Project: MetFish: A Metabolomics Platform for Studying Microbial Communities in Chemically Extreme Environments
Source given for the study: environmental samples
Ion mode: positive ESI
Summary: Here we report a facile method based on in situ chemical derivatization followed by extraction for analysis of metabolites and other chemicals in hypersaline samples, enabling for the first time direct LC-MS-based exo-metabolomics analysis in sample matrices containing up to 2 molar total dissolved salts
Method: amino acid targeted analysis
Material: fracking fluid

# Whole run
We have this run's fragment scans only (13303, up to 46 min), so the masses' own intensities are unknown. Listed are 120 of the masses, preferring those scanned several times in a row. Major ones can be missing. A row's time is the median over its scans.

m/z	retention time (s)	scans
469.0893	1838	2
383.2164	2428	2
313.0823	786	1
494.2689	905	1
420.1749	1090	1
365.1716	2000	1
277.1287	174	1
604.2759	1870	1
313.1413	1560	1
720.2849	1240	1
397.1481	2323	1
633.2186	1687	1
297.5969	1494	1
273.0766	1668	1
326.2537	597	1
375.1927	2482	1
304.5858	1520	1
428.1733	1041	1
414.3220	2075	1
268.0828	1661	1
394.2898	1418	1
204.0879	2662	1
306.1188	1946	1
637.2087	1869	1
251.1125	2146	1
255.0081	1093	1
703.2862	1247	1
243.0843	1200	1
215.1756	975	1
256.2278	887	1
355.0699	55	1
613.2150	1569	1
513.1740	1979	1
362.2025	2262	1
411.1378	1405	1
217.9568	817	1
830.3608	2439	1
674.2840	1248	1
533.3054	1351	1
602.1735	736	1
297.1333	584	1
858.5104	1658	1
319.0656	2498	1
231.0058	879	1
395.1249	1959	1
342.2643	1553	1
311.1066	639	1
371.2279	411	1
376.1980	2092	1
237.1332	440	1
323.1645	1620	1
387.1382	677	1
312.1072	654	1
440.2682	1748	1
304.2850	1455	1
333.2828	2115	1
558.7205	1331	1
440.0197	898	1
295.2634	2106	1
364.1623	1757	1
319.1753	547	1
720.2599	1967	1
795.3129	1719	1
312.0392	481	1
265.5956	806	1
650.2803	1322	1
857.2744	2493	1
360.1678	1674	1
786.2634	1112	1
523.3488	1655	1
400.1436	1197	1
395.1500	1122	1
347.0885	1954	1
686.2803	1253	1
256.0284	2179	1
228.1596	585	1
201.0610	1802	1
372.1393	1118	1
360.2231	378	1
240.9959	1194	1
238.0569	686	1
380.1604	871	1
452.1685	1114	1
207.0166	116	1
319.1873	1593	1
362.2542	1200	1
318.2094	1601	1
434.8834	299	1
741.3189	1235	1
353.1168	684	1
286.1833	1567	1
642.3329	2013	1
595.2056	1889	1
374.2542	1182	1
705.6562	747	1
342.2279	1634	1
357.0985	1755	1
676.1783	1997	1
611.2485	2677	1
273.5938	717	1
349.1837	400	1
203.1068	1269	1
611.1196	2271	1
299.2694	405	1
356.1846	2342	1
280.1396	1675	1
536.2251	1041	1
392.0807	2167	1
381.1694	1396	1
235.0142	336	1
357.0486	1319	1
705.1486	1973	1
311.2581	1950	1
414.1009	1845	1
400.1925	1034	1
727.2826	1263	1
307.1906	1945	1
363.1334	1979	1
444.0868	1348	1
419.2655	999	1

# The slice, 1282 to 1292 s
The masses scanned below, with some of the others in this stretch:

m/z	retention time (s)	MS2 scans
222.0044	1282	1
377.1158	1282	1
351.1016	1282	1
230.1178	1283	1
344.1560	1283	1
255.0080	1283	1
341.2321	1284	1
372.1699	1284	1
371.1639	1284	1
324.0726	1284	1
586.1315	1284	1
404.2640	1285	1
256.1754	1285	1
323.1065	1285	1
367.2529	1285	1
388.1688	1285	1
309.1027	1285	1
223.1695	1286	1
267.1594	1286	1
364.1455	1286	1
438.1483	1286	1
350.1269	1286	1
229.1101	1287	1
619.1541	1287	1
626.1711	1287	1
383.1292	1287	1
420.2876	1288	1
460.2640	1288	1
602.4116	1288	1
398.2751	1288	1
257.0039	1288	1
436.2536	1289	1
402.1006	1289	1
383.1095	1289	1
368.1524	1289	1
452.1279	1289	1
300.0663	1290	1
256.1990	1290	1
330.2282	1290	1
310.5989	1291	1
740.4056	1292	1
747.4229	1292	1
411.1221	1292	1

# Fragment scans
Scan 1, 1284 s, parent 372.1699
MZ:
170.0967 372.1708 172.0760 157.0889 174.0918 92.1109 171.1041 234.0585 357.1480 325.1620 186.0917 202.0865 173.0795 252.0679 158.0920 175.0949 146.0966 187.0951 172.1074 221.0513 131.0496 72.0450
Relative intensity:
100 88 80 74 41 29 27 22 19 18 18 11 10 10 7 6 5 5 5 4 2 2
Likely calcium adduct ion: CaC13H33N2O5Cl+.

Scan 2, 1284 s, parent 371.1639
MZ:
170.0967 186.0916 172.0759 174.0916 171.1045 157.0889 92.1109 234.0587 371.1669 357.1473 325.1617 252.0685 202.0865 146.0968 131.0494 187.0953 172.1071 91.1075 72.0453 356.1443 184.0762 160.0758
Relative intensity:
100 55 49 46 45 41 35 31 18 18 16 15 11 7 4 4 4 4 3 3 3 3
Small ions: 146.0968 C10H12N+. No confident formula. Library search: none.

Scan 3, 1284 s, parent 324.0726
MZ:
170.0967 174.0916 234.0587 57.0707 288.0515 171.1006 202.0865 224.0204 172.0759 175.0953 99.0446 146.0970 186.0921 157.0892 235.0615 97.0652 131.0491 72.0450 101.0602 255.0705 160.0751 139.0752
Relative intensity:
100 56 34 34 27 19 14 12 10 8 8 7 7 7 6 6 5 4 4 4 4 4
Losses from the precursor: 2 H2O to 288.0515. Ranked ion formulas (unconfirmed): C15H18NO3S2+ 0.64. Top candidate: [M+H]+ of C15H17NO3S2. If C15H18NO3S2+: fragments: 288.0515 C15H14NOS2+, 234.0587 C12H12NO2S+, 224.0204 C10H10NOS2+, 202.0865 C12H12NO2+, 186.0921 C12H12NO+, 172.0759 C11H10NO+, 146.0970 C10H12N+, 131.0491 C9H7O+, 101.0602 C5H9O2+, 99.0446 C5H7O2+, 97.0652 C6H9O+, 72.0450 C3H6NO+, 57.0707 C4H9+. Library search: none.

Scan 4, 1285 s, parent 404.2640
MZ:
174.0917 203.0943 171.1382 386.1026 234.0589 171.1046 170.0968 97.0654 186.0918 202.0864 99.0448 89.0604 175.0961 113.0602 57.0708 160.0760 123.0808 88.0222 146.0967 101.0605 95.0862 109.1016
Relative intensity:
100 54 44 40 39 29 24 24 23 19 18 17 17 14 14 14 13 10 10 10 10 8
Small ions: 146.0967 C10H12N+, 113.0602 C6H9O2+, 109.1016 C8H13+, 101.0605 C5H9O2+, 99.0448 C5H7O2+, 97.0654 C6H9O+, 95.0862 C7H11+, 89.0604 C4H9O2+, 57.0708 C4H9+. Often a marker: 89.0604 (polyethylene glycol unit); isomers are possible. Ranked ion formulas (unconfirmed): C20H38NO7+ 0.23. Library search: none.

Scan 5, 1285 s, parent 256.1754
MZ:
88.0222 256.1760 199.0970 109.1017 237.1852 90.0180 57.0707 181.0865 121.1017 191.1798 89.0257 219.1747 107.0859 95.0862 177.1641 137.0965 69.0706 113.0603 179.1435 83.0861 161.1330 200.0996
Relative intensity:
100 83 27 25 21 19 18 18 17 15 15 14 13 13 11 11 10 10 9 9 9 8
Small ions: 121.1017 C9H13+, 109.1017 C8H13+, 95.0862 C7H11+, 83.0861 C6H11+, 69.0706 C5H9+, 57.0707 C4H9+. No confident formula. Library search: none.

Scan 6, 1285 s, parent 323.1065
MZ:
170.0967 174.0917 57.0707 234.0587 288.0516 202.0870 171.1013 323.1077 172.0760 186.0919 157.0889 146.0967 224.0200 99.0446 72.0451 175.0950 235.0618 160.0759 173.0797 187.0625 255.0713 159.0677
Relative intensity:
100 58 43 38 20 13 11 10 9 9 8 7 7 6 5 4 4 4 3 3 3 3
Best ion formula, uncertain: C15H19N2O4S+. This scan alone may not settle the call.
Assigned peaks:
323.1077: precursor
234.0587: C12H12NO2S+ (loss of C3H7NO2)
202.0870: C12H12NO2+
186.0919: C12H12NO+
172.0760: C11H10NO+
146.0967: C10H12N+
99.0446: C5H7O2+
72.0451: C3H6NO+
57.0707: C4H9+

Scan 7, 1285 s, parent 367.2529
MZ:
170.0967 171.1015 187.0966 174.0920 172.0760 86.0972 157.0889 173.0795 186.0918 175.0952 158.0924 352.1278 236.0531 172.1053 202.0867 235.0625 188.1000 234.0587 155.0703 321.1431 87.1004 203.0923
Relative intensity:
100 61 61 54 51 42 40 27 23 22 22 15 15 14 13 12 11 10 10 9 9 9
Small ions: 86.0972 C5H12N+. Often a marker: 86.0972 (leucine or isoleucine immonium); isomers are possible. No confident formula. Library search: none.

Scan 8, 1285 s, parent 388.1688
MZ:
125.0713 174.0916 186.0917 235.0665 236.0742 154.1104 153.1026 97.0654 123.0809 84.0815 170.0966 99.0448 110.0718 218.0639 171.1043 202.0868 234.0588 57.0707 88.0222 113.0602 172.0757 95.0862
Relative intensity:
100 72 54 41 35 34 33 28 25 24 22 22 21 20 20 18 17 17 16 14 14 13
Small ions: 125.0713 C6H9N2O+, 123.0809 C8H11O+, 113.0602 C6H9O2+, 110.0718 C5H8N3+, 99.0448 C5H7O2+, 97.0654 C6H9O+, 95.0862 C7H11+, 84.0815 C5H10N+, 57.0707 C4H9+. Often a marker: 110.0718 (histidine immonium), 84.0815 (lysine or pipecolate immonium); isomers are possible. Ranked ion formulas (unconfirmed): C20H26N3O3S+ 0.29. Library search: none.

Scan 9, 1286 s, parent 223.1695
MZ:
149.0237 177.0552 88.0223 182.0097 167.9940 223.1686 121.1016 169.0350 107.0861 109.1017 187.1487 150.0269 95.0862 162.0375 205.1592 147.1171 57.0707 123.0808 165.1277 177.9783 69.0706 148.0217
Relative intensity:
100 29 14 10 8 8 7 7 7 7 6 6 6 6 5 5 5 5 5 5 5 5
Best ion formula, uncertain: C14H23O2+. Some main peaks are unassigned, so the spectrum may be mixed.

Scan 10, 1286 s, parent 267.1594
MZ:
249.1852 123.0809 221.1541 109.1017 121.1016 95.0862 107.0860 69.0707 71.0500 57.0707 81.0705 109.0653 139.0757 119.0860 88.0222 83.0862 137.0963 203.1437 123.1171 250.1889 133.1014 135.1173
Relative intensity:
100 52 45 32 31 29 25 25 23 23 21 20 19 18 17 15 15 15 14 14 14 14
Ion C15H23O4+, likely [M+H]+ of C15H22O4; structure open.
Assigned peaks:
221.1541: C14H21O2+ (loss of CH2O2)
203.1437: C14H19O+ (loss of CH2O2 + H2O)
139.0757: C8H11O2+
137.0963: C9H13O+
135.1173: C10H15+
133.1014: C10H13+
123.1171: C9H15+
123.0809: C8H11O+
121.1016: C9H13+
119.0860: C9H11+
109.1017: C8H13+
109.0653: C7H9O+
107.0860: C8H11+
95.0862: C7H11+
83.0862: C6H11+
81.0705: C6H9+
71.0500: C4H7O+
69.0707: C5H9+
57.0707: C4H9+

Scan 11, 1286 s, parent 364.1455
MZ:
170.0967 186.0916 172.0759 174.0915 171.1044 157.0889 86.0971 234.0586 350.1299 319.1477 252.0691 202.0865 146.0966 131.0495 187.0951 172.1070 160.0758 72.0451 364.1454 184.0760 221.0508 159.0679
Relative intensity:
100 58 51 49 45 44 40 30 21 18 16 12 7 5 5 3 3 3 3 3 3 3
Likely calcium adduct ion: CaC12H28N4O4S+.

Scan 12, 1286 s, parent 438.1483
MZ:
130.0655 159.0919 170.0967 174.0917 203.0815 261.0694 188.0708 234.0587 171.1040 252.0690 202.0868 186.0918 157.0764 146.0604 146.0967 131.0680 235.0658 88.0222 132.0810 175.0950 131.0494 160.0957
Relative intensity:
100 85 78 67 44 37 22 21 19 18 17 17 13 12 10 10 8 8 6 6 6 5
Tentatively CN(C)c1cccc2c(S(=O)(=O)NC(Cc3c[nH]c4ccccc34)C(=O)O)cccc12 (C23H23N3O4S, [M+H]+).
Assigned peaks:
234.0587: C12H12NO2S+
202.0868: C12H12NO2+
188.0708: C11H10NO2+
186.0918: C12H12NO+
159.0919: C10H11N2+
157.0764: C10H9N2+
146.0967: C10H12N+
146.0604: C9H8NO+
132.0810: C9H10N+
131.0494: C9H7O+
130.0655: C9H8N+
88.0222: C3H6NS+
Possible structures for C23H23N3O4S [M+H]+ (probability):
CN(C)c1cccc2c(S(=O)(=O)NC(Cc3c[nH]c4ccccc34)C(=O)O)cccc12: 0.59
something else: 0.41

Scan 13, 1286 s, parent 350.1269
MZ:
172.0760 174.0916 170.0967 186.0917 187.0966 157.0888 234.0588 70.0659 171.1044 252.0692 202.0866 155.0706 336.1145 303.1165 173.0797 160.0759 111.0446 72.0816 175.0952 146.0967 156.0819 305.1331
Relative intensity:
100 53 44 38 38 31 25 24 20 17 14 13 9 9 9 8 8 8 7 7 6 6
Small ions: 156.0819 C11H10N+, 146.0967 C10H12N+, 111.0446 C6H7O2+, 72.0816 C4H10N+, 70.0659 C4H8N+. Often a marker: 70.0659 (proline immonium); isomers are possible. No confident formula. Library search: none.

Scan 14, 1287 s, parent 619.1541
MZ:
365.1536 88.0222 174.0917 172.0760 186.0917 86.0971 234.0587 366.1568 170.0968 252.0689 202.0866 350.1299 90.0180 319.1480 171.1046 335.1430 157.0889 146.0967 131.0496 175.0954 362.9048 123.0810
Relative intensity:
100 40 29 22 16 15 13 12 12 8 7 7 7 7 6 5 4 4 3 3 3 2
Small ions: 86.0971 C5H12N+. No confident formula. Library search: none.

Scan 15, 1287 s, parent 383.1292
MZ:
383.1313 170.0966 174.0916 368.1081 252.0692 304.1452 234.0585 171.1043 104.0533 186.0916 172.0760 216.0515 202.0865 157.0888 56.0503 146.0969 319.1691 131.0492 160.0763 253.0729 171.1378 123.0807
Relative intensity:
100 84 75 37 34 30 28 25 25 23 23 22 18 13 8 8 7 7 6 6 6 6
Small ions: 146.0969 C10H12N+, 56.0503 C3H6N+. No confident formula. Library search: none.

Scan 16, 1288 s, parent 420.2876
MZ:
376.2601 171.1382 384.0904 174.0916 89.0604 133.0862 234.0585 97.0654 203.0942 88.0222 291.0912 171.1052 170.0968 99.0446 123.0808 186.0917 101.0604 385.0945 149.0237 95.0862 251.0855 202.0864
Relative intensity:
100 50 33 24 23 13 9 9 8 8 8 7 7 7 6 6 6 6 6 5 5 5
Small ions: 123.0808 C8H11O+, 101.0604 C5H9O2+, 99.0446 C5H7O2+, 97.0654 C6H9O+, 89.0604 C4H9O2+. Often a marker: 89.0604 (polyethylene glycol unit); isomers are possible. No confident formula. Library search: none.

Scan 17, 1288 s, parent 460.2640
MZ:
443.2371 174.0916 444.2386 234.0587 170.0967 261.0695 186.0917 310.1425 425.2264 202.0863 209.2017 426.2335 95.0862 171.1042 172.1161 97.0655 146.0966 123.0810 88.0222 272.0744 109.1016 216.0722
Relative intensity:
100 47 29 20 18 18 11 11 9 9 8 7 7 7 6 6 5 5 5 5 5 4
Best ion formula, uncertain: C25H38N3O3S+.
Assigned peaks:
443.2371: C25H35N2O3S+ (loss of NH3)
425.2264: C25H33N2O2S+ (loss of H2O + NH3)
272.0744: C15H14NO2S+
261.0695: C13H13N2O2S+
234.0587: C12H12NO2S+
209.2017: C13H25N2+
186.0917: C12H12NO+
172.1161: C9H18NS+
146.0966: C10H12N+
123.0810: C8H11O+
109.1016: C8H13+
97.0655: C6H9O+
95.0862: C7H11+
88.0222: C3H6NS+

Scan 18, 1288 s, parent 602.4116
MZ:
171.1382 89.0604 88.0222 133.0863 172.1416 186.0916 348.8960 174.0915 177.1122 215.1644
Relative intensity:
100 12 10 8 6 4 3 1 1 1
Tentatively CCCCCCCC(=O)OCCOCCOCCOCCOCCOCCOCCOCCOCCOCCO (C28H56O12, [M+NH4]+).
Assigned peaks:
171.1382: C10H19O2+
133.0863: C6H13O3+
89.0604: C4H9O2+
Possible structures for C28H56O12 [M+NH4]+ (probability):
CCCCCCCC(=O)OCCOCCOCCOCCOCCOCCOCCOCCOCCOCCO: 0.57
CCCCC(CC)C(=O)OCCOCCOCCOCCOCCOCCOCCOCCOCCOCCO: 0.19
something else: 0.24

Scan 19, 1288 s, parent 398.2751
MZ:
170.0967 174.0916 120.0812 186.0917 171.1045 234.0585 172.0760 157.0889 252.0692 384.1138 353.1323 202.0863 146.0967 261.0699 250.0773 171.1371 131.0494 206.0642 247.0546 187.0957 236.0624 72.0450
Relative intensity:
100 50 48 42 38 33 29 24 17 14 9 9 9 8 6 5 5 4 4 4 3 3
Ranked ion formulas (unconfirmed): C18H40NO8+ 0.53. Top candidate: [M+NH4]+ of C18H36O8. If C18H40NO8+: assigned product ions: 186.0917 C12H12NO+, 172.0760 C11H10NO+, 131.0494 C9H7O+. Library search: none.

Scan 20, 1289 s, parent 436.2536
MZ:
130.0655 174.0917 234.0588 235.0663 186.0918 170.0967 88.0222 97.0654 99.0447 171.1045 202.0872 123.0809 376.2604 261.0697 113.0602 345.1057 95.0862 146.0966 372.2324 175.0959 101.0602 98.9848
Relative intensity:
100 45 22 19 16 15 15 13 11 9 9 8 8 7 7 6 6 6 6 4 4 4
Small ions: 146.0966 C10H12N+, 130.0655 C9H8N+, 123.0809 C8H11O+, 113.0602 C6H9O2+, 99.0447 C5H7O2+, 97.0654 C6H9O+, 95.0862 C7H11+. Often a marker: 130.0655 (indole methylene); isomers are possible. Ranked ion formulas (unconfirmed): C24H38NO4S+ 0.11. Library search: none.

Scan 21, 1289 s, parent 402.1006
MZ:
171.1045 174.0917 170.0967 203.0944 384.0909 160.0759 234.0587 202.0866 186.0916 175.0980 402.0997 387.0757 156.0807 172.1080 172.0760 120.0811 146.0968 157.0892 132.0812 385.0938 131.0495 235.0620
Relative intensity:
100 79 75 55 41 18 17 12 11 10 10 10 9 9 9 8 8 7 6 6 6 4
Best ion formula, uncertain: C20H20NO6S+.
Assigned peaks:
402.0997: precursor
384.0909: C20H18NO5S+ (loss of H2O)
234.0587: C12H12NO2S+
203.0944: C12H13NO2+•
202.0866: C12H12NO2+
186.0916: C12H12NO+
172.0760: C11H10NO+
160.0759: C10H10NO+
156.0807: C11H10N+
146.0968: C10H12N+
132.0812: C9H10N+
131.0495: C9H7O+
120.0811: C8H10N+

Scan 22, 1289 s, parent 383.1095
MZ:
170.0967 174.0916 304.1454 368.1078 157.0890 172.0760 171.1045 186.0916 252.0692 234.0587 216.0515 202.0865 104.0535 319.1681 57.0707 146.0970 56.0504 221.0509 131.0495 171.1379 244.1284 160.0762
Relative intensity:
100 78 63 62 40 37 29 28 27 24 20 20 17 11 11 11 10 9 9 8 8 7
Tentatively CSCCC(NS(=O)(=O)c1cccc2c(N(C)C)cccc12)C(=O)O (C17H22N2O4S2, [M+H]+).
Assigned peaks:
319.1681: C17H23N2O4+ (loss of S2)
252.0692: C12H14NO3S+
234.0587: C12H12NO2S+
216.0515: C9H14NOS2+
202.0865: C12H12NO2+
186.0916: C12H12NO+
172.0760: C11H10NO+
171.1379: C10H19O2+
160.0762: C10H10NO+
157.0890: C11H11N+•
146.0970: C10H12N+
131.0495: C9H7O+
104.0535: C4H10NS+
57.0707: C4H9+
56.0504: C3H6N+
Possible structures for C17H22N2O4S2 [M+H]+ (probability):
CSCCC(NS(=O)(=O)c1cccc2c(N(C)C)cccc12)C(=O)O: 0.55
something else: 0.45

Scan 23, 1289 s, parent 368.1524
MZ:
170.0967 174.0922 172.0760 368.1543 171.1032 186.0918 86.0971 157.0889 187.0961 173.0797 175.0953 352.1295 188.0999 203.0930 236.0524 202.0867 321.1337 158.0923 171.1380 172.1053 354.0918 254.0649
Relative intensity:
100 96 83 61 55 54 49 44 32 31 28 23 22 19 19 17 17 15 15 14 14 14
Small ions: 86.0971 C5H12N+. No confident formula. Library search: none.

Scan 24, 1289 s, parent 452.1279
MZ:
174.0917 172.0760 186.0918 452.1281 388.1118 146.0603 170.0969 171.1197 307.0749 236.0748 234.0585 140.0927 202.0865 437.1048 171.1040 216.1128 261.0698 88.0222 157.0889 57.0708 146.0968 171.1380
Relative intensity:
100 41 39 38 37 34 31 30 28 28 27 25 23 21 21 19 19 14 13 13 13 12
Losses from the precursor: CH2O2 + H2O to 388.1118. Small ions: 146.0968 C10H12N+, 57.0708 C4H9+. Ranked ion formulas (unconfirmed): C23H22N3O5S+ 0.45. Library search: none.

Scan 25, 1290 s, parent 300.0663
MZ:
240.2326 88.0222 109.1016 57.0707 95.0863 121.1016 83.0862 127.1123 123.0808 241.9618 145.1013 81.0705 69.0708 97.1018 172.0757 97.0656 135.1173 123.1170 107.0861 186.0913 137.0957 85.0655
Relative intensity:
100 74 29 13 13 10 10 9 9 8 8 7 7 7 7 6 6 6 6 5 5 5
Small ions: 121.1016 C9H13+, 109.1016 C8H13+, 107.0861 C8H11+, 97.1018 C7H13+, 97.0656 C6H9O+, 95.0863 C7H11+, 85.0655 C5H9O+, 83.0862 C6H11+, 81.0705 C6H9+, 69.0708 C5H9+, 57.0707 C4H9+. No confident formula. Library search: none.

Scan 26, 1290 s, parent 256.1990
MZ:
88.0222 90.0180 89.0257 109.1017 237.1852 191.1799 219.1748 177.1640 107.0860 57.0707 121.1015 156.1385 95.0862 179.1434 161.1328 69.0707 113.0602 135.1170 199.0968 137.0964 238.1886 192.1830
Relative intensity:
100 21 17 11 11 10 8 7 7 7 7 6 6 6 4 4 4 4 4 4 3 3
Small ions: 57.0707 C4H9+. No confident formula. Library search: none.

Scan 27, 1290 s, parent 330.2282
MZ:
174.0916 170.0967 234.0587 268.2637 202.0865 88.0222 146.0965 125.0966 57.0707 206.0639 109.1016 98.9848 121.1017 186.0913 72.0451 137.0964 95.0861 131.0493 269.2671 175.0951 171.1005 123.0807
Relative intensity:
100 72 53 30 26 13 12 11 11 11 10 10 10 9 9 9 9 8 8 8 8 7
Small ions: 125.0966 C8H13O+, 121.1017 C9H13+, 109.1016 C8H13+, 95.0861 C7H11+, 72.0451 C3H6NO+, 57.0707 C4H9+. No confident formula. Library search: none.

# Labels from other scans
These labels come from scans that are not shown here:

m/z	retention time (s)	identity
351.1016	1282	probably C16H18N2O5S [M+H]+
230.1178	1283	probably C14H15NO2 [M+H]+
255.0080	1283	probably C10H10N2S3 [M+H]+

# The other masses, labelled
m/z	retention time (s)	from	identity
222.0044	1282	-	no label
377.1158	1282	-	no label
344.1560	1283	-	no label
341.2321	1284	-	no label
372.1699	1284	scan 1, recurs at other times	probably a calcium adduct ion (perhaps background, or a peak's tail)
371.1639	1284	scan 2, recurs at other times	no label (perhaps background, or a peak's tail)
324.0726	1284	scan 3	no label
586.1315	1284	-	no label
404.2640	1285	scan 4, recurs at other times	no label (perhaps background, or a peak's tail)
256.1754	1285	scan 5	no label
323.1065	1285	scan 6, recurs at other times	tentatively C15H19N2O4S+ (perhaps background, or a peak's tail)
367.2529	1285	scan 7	no label
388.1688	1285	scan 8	no label
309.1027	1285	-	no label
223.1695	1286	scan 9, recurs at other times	tentatively C14H23O2+ (the spectrum may be mixed) (perhaps background, or a peak's tail)
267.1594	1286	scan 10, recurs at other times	probably C15H22O4 [M+H]+ (perhaps background, or a peak's tail)
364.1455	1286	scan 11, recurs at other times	probably a calcium adduct ion (perhaps background, or a peak's tail)
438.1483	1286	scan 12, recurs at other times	tentatively CN(C)c1cccc2c(S(=O)(=O)NC(Cc3c[nH]c4ccccc34)C(=O)O)cccc12, C23H23N3O4S [M+H]+ (perhaps background, or a peak's tail)
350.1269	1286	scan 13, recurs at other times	no label (perhaps background, or a peak's tail)
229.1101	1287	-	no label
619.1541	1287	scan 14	no label
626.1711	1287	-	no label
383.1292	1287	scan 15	no label
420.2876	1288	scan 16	no label
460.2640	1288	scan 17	tentatively C25H38N3O3S+
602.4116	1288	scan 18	tentatively CCCCCCCC(=O)OCCOCCOCCOCCOCCOCCOCCOCCOCCOCCO, C28H56O12 [M+NH4]+, usually a lab contaminant
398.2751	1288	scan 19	no label
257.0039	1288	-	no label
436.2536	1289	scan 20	no label
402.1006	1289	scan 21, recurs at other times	tentatively C20H20NO6S+ (perhaps background, or a peak's tail)
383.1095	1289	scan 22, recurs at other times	tentatively CSCCC(NS(=O)(=O)c1cccc2c(N(C)C)cccc12)C(=O)O, C17H22N2O4S2 [M+H]+ (perhaps background, or a peak's tail)
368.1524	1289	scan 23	no label
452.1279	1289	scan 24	no label
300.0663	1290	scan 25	no label
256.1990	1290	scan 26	no label
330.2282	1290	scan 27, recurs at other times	no label (perhaps background, or a peak's tail)
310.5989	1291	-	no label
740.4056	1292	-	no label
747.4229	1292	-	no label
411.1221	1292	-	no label